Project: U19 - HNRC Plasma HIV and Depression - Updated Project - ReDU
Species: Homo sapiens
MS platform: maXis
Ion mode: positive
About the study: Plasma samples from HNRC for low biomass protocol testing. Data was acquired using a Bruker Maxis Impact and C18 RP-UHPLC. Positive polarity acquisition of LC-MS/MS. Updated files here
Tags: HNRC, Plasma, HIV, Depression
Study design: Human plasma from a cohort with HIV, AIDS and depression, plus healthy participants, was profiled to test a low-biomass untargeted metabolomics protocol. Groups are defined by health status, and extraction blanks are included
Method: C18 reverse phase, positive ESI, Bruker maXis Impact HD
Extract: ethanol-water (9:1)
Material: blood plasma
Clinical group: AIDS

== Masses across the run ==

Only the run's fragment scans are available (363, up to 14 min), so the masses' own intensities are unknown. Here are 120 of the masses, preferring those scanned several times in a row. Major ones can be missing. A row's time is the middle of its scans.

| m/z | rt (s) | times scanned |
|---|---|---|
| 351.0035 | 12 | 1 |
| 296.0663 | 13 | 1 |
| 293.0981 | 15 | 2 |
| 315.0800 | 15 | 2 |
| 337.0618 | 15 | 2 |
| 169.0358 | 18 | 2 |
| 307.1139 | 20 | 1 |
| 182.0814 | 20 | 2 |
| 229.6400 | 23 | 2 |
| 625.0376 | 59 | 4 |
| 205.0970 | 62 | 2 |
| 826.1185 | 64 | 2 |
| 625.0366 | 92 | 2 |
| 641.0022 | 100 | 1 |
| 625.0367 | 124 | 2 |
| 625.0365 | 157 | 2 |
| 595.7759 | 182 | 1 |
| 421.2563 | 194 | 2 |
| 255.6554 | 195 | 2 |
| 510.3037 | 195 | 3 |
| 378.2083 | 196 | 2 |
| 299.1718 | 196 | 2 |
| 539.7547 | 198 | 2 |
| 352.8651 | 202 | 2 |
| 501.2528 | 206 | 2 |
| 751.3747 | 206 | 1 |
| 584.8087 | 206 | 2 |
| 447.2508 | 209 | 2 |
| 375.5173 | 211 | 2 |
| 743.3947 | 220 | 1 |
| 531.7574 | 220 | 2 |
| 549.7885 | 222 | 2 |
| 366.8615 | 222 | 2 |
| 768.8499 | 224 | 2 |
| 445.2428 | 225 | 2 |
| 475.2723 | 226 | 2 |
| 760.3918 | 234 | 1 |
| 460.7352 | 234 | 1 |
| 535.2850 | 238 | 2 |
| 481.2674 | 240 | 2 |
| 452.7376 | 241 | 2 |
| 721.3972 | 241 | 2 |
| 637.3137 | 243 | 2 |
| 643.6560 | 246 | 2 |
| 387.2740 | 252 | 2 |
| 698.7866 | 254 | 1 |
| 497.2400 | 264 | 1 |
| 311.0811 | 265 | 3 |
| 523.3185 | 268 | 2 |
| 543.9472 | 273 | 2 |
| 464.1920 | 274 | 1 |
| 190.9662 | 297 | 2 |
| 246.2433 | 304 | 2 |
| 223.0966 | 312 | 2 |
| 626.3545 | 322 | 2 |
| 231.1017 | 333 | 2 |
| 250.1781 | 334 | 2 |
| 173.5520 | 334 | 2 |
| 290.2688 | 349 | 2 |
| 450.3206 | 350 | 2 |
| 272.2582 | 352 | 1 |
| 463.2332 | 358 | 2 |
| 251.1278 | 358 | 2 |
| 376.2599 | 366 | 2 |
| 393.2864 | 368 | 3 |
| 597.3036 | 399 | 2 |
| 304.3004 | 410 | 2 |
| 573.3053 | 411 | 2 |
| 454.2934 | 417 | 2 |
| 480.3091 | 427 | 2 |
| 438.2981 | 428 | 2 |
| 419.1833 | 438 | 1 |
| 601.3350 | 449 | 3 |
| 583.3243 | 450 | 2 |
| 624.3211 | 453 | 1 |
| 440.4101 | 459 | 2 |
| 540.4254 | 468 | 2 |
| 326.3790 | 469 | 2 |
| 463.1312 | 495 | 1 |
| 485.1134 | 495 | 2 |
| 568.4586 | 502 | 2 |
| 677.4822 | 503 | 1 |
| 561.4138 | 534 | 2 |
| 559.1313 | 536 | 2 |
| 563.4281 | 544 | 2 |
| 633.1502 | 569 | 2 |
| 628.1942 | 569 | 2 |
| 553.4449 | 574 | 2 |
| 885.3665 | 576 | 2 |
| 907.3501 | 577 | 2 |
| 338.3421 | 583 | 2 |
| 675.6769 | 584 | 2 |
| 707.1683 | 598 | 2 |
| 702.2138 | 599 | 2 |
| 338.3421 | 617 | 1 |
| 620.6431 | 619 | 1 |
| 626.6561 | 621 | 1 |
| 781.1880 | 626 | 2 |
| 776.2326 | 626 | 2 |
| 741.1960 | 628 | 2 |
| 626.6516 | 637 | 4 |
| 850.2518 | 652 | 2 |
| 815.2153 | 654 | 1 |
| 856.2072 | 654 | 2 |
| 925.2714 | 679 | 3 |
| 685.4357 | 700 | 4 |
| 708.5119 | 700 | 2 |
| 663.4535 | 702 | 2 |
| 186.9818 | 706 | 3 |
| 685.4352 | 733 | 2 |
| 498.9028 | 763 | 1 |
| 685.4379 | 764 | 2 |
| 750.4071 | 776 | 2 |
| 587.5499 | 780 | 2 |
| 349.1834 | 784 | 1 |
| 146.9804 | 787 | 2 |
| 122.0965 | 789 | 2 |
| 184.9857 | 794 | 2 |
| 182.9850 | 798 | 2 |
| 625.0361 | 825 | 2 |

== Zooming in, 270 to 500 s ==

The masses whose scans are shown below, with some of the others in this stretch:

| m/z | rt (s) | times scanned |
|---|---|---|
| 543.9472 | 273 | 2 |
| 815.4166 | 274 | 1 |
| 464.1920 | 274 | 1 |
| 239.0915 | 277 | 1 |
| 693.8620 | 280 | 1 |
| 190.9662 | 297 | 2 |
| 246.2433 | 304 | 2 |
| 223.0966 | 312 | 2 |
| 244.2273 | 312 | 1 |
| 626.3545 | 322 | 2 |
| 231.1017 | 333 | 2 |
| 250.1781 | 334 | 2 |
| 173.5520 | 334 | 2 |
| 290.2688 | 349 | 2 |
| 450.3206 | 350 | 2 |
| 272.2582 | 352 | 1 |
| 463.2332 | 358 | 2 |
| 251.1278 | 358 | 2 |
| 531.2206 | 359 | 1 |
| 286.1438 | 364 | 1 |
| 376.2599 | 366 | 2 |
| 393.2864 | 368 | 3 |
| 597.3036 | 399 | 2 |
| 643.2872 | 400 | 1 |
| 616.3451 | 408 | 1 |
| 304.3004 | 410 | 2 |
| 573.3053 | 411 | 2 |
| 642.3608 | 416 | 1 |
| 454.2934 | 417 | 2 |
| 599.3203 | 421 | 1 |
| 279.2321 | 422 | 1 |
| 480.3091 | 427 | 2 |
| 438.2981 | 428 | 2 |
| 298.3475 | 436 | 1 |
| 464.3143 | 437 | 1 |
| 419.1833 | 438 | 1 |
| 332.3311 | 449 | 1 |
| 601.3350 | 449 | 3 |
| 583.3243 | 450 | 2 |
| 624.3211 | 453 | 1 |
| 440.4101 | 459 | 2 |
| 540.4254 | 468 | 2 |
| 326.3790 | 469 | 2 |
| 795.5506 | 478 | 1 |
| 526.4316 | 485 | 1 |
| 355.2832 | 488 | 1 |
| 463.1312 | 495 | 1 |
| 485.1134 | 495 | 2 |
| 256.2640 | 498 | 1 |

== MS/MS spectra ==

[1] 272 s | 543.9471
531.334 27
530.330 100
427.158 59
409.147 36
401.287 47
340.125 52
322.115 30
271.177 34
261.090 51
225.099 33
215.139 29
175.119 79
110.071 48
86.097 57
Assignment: Fragments with one fitting formula: 110.071 C5H8N3+, 86.097 C5H12N+. Often a marker: 110.071 (histidine immonium), 86.097 (leucine or isoleucine immonium); isomers are possible. Formula: undetermined. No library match.

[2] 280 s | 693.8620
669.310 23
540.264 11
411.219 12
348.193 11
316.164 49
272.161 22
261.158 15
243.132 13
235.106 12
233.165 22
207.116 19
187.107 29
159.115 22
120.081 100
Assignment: Fragments with one fitting formula: 120.081 C8H10N+. Often a marker: 120.081 (phenylalanine immonium); isomers are possible. Formula: undetermined. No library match.

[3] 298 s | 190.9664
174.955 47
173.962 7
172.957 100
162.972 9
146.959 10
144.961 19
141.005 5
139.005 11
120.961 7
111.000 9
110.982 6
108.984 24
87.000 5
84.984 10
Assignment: Ion C7H5Cl2O2+, likely [M+H]+ of C7H4Cl2O2; structure open.

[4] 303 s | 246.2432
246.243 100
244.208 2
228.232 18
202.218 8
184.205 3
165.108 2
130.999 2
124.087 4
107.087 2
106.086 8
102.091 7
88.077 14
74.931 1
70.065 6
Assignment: Composition C14H32NO2+; not identified further. A better scan would help confirm this.
Peak formulas, by exact mass:
- 70.065 C4H8N+
- 88.077 C4H10NO+
- 102.091 C5H12NO+
- 106.086 C4H12NO2+
- 228.232 C14H30NO+ loss of H2O
- 246.243 C14H32NO2+ precursor
Candidates, with the chance of each:
- 2-[decyl(2-hydroxyethyl)amino]ethanol, CCCCCCCCCCN(CCO)CCO as [M+H]+ (39%)
- Myristic acid, CCCCCCCCCCCCCC(=O)O as [M+NH4]+ (11%)
- not listed (50%)

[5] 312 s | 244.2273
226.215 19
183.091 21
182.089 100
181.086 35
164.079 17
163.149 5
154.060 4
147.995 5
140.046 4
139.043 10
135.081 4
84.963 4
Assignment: Composition C14H30NO2+; not identified further. A better scan would help confirm this. Much of the strong signal is not assigned to this ion.

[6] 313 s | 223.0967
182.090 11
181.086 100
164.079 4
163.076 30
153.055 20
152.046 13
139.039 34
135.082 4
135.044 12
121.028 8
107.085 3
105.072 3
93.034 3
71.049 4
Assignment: Composition C12H15O4+; not identified further. Class: Fatty Acyls.
Peak formulas, by exact mass:
- 71.049 C4H7O+
- 121.028 C7H5O2+
- 135.044 C8H7O2+ loss of C4H8O2
- 139.039 C7H7O3+ loss of C5H8O
- 152.046 C8H8O3+•
- 153.055 C8H9O3+ loss of C4H6O
- 163.076 C10H11O2+ loss of C2H4O2
- 181.086 C10H13O3+ loss of C2H2O

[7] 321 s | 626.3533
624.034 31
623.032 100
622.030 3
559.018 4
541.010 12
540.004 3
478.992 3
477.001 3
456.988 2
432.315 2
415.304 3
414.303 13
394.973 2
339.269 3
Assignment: Composition C32H52NO11+; not identified further. Much of the strong signal is not assigned to this ion.

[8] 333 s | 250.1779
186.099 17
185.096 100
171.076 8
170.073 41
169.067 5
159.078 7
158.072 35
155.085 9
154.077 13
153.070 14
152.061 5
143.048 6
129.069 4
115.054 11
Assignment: Composition C13H25NNaO2+; not identified further. This ion alone may not settle the call. Much of the strong signal is not assigned to this ion.

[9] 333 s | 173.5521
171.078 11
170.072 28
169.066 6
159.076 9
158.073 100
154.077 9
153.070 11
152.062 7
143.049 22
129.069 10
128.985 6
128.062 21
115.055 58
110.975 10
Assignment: Formula: undetermined. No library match.

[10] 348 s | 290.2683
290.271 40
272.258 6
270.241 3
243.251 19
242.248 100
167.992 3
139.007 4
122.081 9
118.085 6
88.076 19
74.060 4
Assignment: Ion C16H36NO3+, likely [M+H]+ of C16H35NO3; structure open.
Peak formulas, by exact mass:
- 74.060 C3H8NO+
- 88.076 C4H10NO+
- 118.085 C5H12NO2+
- 122.081 C4H12NO3+
- 242.248 C15H32NO+ loss of CH4O2
- 290.271 C16H36NO3+ precursor
Candidates for C16H35NO3 [M+H]+, with the chance of each:
- N,N-bis(2-hydroxyethyl)dodecan-1-amine oxide, CCCCCCCCCCCC[N+]([O-])(CCO)CCO (46%)
- not listed (54%)

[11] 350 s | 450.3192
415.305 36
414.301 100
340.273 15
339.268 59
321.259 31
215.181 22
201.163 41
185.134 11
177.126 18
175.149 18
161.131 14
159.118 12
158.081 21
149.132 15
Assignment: Fragments with one fitting formula: 158.081 C7H12NO3+. Formula: undetermined. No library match.

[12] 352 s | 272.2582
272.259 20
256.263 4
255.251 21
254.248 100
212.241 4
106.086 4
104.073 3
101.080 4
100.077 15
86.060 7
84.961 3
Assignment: Ion C16H34NO2+, likely [M+H]+ of C16H33NO2; structure open.
Peak formulas, by exact mass:
- 86.060 C4H8NO+
- 100.077 C5H10NO+
- 106.086 C4H12NO2+
- 254.248 C16H32NO+ loss of H2O
- 272.259 C16H34NO2+ precursor
Candidates for C16H33NO2 [M+H]+, with the chance of each:
- CCCCCCCCCCCCN1CCOC(O)C1 (in silico) (11%)
- not listed (89%)

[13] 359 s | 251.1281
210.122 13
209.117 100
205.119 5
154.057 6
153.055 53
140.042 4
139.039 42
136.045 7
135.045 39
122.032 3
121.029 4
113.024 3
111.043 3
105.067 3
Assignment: Ion C14H19O4+, likely [M+H]+ of C14H18O4; structure open.
Peak formulas, by exact mass:
- 135.045 C8H7O2+
- 139.039 C7H7O3+
- 153.055 C8H9O3+ loss of C6H10O
- 209.117 C12H17O3+ loss of C2H2O

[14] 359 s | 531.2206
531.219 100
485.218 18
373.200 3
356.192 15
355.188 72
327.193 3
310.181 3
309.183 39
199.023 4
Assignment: Ion C26H36NaO10+, likely [M+Na]+ of C26H36O10; structure open.
Peak formulas, by exact mass:
- 199.023 C8H7O6+
- 309.183 C19H26NaO2+
- 327.193 C19H28NaO3+
- 355.188 C20H28NaO4+
- 373.200 C20H30NaO5+
- 531.219 C26H36NaO10+ precursor

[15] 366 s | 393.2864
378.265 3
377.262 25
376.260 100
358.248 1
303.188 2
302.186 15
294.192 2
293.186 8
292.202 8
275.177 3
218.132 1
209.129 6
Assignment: Tentatively CC(C)(C)C(=O)Nc1cc(NC(=O)C(C)(C)C)cc(NC(=O)C(C)(C)C)c1 (C21H33N3O3, [M+NH4]+). Class: Benzene and substituted derivatives.
Peak formulas, by exact mass:
- 209.129 C11H17N2O2+
- 292.202 C16H26N3O2+
- 293.186 C16H25N2O3+
- 376.260 C21H34N3O3+ loss of NH3
Candidates for C21H33N3O3 [M+NH4]+, with the chance of each:
- CC(C)(C)C(=O)Nc1cc(NC(=O)C(C)(C)C)cc(NC(=O)C(C)(C)C)c1 (67%)
- N-[3,5-bis(2-methylbutanoylamino)phenyl]-2-methylbutanamide, CCC(C)C(=O)Nc1cc(NC(=O)C(C)CC)cc(NC(=O)C(C)CC)c1 (5%)
- not listed (28%)

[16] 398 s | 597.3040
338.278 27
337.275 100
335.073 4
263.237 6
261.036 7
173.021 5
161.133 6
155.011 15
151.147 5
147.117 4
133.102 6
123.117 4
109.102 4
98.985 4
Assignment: A weak lead: LPI 18:2, C27H49O12P, [M+H]+.
Peak formulas, by exact mass:
- 133.102 C10H13+
- 151.147 C11H19+
- 155.011 C3H8O5P+
- 161.133 C12H17+
- 173.021 C3H10O6P+
- 263.237 C18H31O+
- 335.073 C9H20O11P+
- 337.275 C21H37O3+

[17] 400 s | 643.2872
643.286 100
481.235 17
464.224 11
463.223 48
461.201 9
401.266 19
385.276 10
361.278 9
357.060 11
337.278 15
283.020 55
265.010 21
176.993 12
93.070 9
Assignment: A weak lead: LPI 20:4, C29H49O12P, [M+Na]+.
Peak formulas, by exact mass:
- 93.070 C7H9+
- 176.993 C3H7NaO5P+
- 265.010 C6H11NaO8P+
- 283.020 C6H13NaO9P+
- 357.060 C11H18O11P+
- 463.223 C23H37NaO6P+
- 643.286 C29H49NaO12P+ precursor

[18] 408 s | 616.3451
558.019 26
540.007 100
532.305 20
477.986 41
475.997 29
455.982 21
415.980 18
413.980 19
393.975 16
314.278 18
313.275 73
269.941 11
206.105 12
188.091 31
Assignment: Ion C27H55NO12P+, likely [M+H]+ of C27H54NO12P; structure open. Much of the strong signal is not assigned to this ion.

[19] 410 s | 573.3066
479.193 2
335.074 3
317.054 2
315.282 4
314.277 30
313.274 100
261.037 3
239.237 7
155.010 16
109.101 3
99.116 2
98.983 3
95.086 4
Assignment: Likely the lipid LPI 16:0 (C25H49O12P, [M+H]+).
Peak formulas, by exact mass:
- 155.010 C3H8O5P+
- 239.237 C16H31O+
- 313.274 C19H37O3+

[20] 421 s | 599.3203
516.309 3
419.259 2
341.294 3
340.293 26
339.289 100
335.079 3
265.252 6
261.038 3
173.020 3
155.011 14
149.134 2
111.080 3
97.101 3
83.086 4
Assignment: Tentative composition C27H52O12P+. This ion alone may not settle the call.

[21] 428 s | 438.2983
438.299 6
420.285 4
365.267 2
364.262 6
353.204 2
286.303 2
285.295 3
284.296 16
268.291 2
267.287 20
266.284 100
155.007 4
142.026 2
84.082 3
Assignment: Ranked ion formulas (unconfirmed): C21H45NO6P+, score 0.84. Top candidate: [M+H]+ of C21H44NO6P. Under C21H45NO6P+: assigned ions: 364.262 C18H39NO4P+, 284.296 C18H38NO+, 266.284 C18H36N+. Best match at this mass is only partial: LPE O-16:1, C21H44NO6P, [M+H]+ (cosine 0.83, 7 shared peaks).

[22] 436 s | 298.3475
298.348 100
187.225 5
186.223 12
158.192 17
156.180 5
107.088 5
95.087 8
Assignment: Composition C20H44N+; not identified further.

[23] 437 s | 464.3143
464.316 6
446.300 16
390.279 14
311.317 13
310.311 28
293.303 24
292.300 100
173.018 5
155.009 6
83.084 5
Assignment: Ion C23H47NO6P+, likely [M+H]+ of C23H46NO6P; structure open. A better scan would help confirm this.
Peak formulas, by exact mass:
- 292.300 C20H38N+
- 310.311 C20H40NO+
- 464.316 C23H47NO6P+ precursor
Candidates for C23H46NO6P [M+H]+, with the chance of each:
- CCCCCC=CCC=CCCCCCCCCNCCOP(=O)(O)OCC(O)CO (in silico) (12%)
- not listed (88%)

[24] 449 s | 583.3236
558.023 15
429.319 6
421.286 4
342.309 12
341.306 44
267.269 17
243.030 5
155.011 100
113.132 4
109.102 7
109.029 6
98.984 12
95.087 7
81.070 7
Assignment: Likely the lipid LPI 18:0 (C27H53O12P, [M+H-H2O]+).
Peak formulas, by exact mass:
- 81.070 C6H9+
- 98.984 H4O4P+
- 109.029 C6H5O2+
- 109.102 C8H13+
- 113.132 C8H17+
- 155.011 C3H8O5P+
- 267.269 C18H35O+
- 341.306 C21H41O3+
- 421.286 C25H42O3P+

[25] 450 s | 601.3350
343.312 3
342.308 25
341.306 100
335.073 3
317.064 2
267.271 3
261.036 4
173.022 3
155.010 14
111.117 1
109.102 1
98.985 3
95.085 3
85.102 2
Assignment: Likely the lipid LPI 18:0 (C27H53O12P, [M+H]+).
Peak formulas, by exact mass:
- 155.010 C3H8O5P+
- 341.306 C21H41O3+

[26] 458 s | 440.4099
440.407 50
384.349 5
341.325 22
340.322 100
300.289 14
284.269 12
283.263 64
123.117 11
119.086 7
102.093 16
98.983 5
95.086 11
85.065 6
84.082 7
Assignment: Fragments with one fitting formula: 123.117 C9H15+, 119.086 C9H11+, 85.065 C5H9O+. Formula: undetermined. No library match.

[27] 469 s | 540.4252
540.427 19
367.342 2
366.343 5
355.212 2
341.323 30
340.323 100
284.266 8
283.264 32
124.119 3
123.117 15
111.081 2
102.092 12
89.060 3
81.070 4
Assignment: Ion C31H58NO6+, likely [M+H]+ of C31H57NO6; structure open.

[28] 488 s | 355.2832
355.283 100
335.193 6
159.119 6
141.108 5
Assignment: Tentative composition C21H39O4+. A better scan would help confirm this.

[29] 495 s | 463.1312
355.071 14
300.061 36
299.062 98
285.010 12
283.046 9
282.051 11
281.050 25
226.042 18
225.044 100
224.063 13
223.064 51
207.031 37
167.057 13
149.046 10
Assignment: Fragments with one fitting formula: 167.057 C6H7N4O2+, 149.046 C6H5N4O+. Formula: undetermined. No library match.

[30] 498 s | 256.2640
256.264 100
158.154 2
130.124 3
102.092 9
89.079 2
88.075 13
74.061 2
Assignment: [M+H]+ of C16H33NO; a weak lead is Palmitamide, CCCCCCCCCCCCCCCC(N)=O or something close to it. Class: Fatty Acyls.
Peak formulas, by exact mass:
- 74.061 C3H8NO+
- 88.075 C4H10NO+
- 102.092 C5H12NO+
- 130.124 C7H16NO+
- 158.154 C9H20NO+ loss of C7H14
- 256.264 C16H34NO+ precursor

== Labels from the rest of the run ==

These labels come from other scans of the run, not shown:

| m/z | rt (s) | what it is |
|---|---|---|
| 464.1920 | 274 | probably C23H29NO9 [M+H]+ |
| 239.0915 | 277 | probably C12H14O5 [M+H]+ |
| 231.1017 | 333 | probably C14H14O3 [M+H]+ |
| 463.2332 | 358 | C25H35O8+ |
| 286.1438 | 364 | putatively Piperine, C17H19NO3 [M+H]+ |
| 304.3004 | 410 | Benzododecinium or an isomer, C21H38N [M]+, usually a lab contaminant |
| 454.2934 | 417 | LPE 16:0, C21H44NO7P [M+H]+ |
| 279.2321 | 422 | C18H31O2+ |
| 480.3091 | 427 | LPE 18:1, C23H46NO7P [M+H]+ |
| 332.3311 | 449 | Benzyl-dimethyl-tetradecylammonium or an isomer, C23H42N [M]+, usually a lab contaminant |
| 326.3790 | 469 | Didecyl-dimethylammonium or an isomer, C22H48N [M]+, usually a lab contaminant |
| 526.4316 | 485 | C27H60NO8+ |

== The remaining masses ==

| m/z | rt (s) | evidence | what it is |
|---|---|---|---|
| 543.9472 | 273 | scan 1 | unknown |
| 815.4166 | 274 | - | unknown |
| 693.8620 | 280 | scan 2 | unknown |
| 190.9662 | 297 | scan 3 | probably C7H4Cl2O2 [M+H]+ |
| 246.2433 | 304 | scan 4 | probably C14H32NO2+ |
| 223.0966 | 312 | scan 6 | C12H15O4+ |
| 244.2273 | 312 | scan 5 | probably C14H30NO2+ (the spectrum may be mixed) |
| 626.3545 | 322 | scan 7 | probably C32H52NO11+ (the spectrum may be mixed) |
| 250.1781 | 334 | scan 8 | probably C13H25NNaO2+ (the spectrum may be mixed) |
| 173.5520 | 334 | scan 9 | unknown |
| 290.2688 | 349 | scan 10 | probably C16H35NO3 [M+H]+ |
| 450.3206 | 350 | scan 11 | unknown |
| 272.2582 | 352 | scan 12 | probably C16H33NO2 [M+H]+ |
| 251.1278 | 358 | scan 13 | probably C14H18O4 [M+H]+ |
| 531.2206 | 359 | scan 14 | probably C26H36O10 [M+Na]+ |
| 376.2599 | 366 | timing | probably [M+H]+ of the molecule that gives 393.2864 (C21H33N3O3), usually a lab contaminant |
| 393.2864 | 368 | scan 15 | tentatively CC(C)(C)C(=O)Nc1cc(NC(=O)C(C)(C)C)cc(NC(=O)C(C)(C)C)c1, C21H33N3O3 [M+NH4]+, usually a lab contaminant |
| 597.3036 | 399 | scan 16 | tentatively LPI 18:2, C27H49O12P [M+H]+ |
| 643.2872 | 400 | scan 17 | tentatively LPI 20:4, C29H49O12P [M+Na]+ |
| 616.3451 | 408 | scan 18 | probably C27H54NO12P [M+H]+ (the spectrum may be mixed) |
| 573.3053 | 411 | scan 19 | likely LPI 16:0, C25H49O12P [M+H]+ |
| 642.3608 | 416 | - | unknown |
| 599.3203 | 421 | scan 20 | tentatively C27H52O12P+ |
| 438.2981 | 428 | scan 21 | unknown |
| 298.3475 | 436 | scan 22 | probably C20H44N+ |
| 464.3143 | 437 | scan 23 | probably C23H46NO6P [M+H]+ |
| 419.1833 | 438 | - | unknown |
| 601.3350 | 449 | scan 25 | likely LPI 18:0, C27H53O12P [M+H]+ |
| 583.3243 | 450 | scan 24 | likely LPI 18:0, C27H53O12P [M+H-H2O]+ |
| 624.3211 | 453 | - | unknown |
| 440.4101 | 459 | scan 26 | unknown |
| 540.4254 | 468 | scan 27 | probably C31H57NO6 [M+H]+ |
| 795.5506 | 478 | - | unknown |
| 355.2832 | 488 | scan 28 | tentatively C21H39O4+ |
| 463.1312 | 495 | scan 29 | unknown |
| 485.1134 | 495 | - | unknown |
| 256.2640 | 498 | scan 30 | tentatively Palmitamide or an isomer, C16H33NO [M+H]+, usually a lab contaminant |

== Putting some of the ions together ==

- At 368 s, 2 masses probably come from one molecule, tentatively CC(C)(C)C(=O)Nc1cc(NC(=O)C(C)(C)C)cc(NC(=O)C(C)(C)C)c1 (C21H33N3O3), usually a lab contaminant: 393.2864 [M+NH4]+ and 376.2599 [M+H]+.